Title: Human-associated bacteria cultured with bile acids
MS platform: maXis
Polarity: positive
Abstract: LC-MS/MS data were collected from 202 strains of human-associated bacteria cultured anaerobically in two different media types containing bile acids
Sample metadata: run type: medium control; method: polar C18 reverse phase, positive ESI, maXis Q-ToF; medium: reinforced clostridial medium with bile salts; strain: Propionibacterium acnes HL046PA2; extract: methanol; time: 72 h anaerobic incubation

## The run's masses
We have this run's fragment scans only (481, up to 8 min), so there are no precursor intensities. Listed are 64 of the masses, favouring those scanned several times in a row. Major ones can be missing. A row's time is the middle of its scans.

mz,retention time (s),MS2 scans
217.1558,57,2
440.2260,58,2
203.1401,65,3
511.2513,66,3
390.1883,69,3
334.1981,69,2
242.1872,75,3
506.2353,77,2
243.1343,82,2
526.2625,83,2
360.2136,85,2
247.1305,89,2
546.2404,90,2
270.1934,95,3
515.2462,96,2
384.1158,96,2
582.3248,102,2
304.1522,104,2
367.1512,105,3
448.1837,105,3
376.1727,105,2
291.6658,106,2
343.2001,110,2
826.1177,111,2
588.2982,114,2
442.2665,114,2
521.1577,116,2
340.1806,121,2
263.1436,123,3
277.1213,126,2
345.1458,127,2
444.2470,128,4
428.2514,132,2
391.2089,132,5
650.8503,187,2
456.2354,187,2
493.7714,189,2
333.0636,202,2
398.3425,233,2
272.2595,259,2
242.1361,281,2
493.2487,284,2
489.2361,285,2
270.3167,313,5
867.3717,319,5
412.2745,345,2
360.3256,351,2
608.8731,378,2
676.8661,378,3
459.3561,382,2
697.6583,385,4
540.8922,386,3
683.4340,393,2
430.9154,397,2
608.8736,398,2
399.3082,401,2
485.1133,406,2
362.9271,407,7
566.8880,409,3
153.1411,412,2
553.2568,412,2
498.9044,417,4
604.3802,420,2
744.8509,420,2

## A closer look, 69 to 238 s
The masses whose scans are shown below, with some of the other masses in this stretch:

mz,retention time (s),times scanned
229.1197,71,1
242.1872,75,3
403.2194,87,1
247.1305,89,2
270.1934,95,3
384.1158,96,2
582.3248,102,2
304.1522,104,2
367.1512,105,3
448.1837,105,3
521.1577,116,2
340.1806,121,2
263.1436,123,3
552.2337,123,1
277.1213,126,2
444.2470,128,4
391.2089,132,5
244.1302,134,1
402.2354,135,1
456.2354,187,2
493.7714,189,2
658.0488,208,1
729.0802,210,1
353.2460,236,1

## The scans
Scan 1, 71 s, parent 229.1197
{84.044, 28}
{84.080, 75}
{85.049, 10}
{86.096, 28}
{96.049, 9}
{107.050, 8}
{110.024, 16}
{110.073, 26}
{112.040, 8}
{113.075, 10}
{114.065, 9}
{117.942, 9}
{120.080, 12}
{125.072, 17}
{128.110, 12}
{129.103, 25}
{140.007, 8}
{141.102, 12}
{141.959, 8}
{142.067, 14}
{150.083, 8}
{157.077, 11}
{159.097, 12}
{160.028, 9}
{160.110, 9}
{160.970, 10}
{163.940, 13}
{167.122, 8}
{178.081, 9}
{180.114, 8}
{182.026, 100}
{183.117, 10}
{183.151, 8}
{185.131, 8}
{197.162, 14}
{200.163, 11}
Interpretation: Ion formula probably C10H17N2O4+. A better scan would help confirm this.

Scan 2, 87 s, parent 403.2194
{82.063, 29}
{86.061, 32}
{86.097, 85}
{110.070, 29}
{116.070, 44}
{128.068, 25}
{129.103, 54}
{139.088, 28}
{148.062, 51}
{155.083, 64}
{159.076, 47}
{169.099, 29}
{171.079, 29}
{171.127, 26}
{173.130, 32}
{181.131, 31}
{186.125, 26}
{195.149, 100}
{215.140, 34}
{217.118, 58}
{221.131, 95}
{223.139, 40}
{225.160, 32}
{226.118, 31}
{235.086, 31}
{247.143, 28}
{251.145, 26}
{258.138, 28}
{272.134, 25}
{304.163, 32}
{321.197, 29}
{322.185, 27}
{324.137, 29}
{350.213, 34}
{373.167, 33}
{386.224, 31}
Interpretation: Ion formula probably C17H31N4O7+. A better scan would help confirm this.

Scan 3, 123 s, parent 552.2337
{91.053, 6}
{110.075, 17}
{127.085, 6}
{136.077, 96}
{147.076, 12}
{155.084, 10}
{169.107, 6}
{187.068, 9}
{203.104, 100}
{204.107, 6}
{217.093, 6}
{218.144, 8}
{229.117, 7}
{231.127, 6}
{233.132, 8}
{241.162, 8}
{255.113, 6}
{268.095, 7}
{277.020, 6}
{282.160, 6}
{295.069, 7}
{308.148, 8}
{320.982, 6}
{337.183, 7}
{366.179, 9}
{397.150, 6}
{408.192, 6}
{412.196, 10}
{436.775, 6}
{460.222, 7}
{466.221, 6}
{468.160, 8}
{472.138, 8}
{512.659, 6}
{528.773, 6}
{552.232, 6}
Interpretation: Ion formula probably C24H34N5O10+. A better scan would help confirm this.

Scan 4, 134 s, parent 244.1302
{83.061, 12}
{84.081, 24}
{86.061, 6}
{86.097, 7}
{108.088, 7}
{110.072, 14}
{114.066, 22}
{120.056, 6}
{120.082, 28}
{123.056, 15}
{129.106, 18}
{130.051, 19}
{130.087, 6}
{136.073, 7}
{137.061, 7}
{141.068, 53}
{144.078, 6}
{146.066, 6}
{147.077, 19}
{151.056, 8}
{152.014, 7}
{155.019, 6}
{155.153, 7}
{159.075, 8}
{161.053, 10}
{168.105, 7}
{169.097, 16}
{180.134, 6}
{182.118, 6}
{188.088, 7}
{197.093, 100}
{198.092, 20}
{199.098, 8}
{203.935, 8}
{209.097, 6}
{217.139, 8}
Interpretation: Ion formula probably C10H18N3O4+. A better scan would help confirm this. Confidence 0.72.
Peak assignments: 83.061: C4H7N2+; 84.081: C5H10N+; 86.061: C4H8NO+; 86.097: C5H12N+; 110.072: C5H8N3+; 114.066: C4H8N3O+; 120.056: C6H6N3+; 120.082: C8H10N+; 123.056: C6H7N2O+; 147.077: C5H11N2O3+; 169.097: C8H13N2O2+; 197.093: C9H13N2O3+

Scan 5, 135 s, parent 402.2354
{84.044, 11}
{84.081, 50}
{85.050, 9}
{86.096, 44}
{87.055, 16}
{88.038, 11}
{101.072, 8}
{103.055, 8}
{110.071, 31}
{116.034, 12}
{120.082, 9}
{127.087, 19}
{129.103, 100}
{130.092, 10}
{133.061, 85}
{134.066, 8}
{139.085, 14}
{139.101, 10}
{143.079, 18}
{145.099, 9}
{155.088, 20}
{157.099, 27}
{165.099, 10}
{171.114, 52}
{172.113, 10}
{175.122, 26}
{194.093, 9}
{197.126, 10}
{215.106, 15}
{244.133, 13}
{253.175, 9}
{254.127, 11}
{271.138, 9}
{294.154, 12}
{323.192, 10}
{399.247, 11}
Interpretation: Likely formula C17H31N5O6 ([M+H]+, ion C17H32N5O6+). A better scan would help confirm this. Confidence 0.71.
Peak assignments: 84.044: C4H6NO+; 84.081: C5H10N+; 86.096: C5H12N+; 87.055: C3H7N2O+; 88.038: C3H6NO2+; 103.055: C8H7+; 110.071: C5H8N3+; 116.034: C4H6NO3+; 120.082: C8H10N+; 127.087: C6H11N2O+; 129.103: C6H13N2O+; 133.061: C4H9N2O3+; 139.085: C5H9N5+•; 165.099: C4H13N4O3+; 194.093: C9H12N3O2+; 215.106: C14H15O2+; 244.133: C15H18NO2+; 253.175: C10H25N2O5+; 254.127: C12H18N2O4+•; 271.138: C11H19N4O4+; 323.192: C12H27N4O6+

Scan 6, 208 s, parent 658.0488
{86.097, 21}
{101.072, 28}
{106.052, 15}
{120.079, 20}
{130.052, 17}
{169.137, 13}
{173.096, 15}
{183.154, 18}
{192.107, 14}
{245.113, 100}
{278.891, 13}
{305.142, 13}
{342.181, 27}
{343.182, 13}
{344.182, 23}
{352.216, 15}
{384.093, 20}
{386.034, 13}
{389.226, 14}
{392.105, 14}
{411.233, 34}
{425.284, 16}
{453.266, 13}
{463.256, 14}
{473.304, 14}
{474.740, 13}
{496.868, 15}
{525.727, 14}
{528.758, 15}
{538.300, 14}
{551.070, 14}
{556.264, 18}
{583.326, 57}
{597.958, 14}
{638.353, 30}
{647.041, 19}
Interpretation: Low-mass fragments fit 101.072 C4H9N2O+, 86.097 C5H12N+.

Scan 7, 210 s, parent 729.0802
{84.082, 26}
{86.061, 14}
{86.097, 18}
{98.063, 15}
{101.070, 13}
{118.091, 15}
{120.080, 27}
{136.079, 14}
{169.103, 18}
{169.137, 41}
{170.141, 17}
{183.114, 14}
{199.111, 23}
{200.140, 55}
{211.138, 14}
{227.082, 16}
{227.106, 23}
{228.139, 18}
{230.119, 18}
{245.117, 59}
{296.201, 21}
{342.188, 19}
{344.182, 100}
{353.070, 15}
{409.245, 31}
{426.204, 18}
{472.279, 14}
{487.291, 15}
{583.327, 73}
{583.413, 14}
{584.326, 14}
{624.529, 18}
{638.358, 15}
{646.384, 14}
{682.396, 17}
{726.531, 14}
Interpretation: Low-mass fragments fit 120.080 C8H10N+, 86.097 C5H12N+.

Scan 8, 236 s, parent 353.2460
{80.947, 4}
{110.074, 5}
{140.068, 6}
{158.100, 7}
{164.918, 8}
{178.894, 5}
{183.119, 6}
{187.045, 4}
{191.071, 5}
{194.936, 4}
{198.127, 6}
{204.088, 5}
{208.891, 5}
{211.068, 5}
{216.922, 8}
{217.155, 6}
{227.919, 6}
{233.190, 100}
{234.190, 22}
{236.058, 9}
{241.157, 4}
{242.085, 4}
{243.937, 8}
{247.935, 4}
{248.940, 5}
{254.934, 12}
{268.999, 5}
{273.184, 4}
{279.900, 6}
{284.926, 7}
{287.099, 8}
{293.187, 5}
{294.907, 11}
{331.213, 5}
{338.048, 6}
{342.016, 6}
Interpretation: Ion formula probably C24H33O2+. A better scan would help confirm this. Confidence 0.75.
Candidates for C24H32O2 [M+H]+, with the chance of each: Quinbolone, CC12C=CC(=O)C=C1CCC1C2CCC2(C)C(OC3=CCCC3)CCC12: 0.16; something else: 0.84
Peak assignments: 233.190: C16H25O+; 273.184: C18H25O2+

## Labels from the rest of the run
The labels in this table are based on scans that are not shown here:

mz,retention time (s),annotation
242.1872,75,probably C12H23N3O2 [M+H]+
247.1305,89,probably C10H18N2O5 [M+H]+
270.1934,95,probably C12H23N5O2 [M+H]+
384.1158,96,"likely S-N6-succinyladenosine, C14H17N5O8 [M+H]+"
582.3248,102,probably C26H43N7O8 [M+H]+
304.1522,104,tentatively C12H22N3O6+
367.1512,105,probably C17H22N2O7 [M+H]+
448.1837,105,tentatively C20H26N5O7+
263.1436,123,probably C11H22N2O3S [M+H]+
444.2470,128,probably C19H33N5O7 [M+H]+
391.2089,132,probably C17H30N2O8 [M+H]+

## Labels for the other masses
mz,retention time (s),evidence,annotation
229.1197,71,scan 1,tentatively C10H17N2O4+
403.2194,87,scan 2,tentatively C17H31N4O7+
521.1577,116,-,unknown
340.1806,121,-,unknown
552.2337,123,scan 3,tentatively C24H34N5O10+
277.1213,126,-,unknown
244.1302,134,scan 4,tentatively C10H18N3O4+
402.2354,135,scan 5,probably C17H31N5O6 [M+H]+
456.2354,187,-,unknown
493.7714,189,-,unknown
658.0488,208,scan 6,unknown
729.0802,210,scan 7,unknown
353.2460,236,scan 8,tentatively C24H33O2+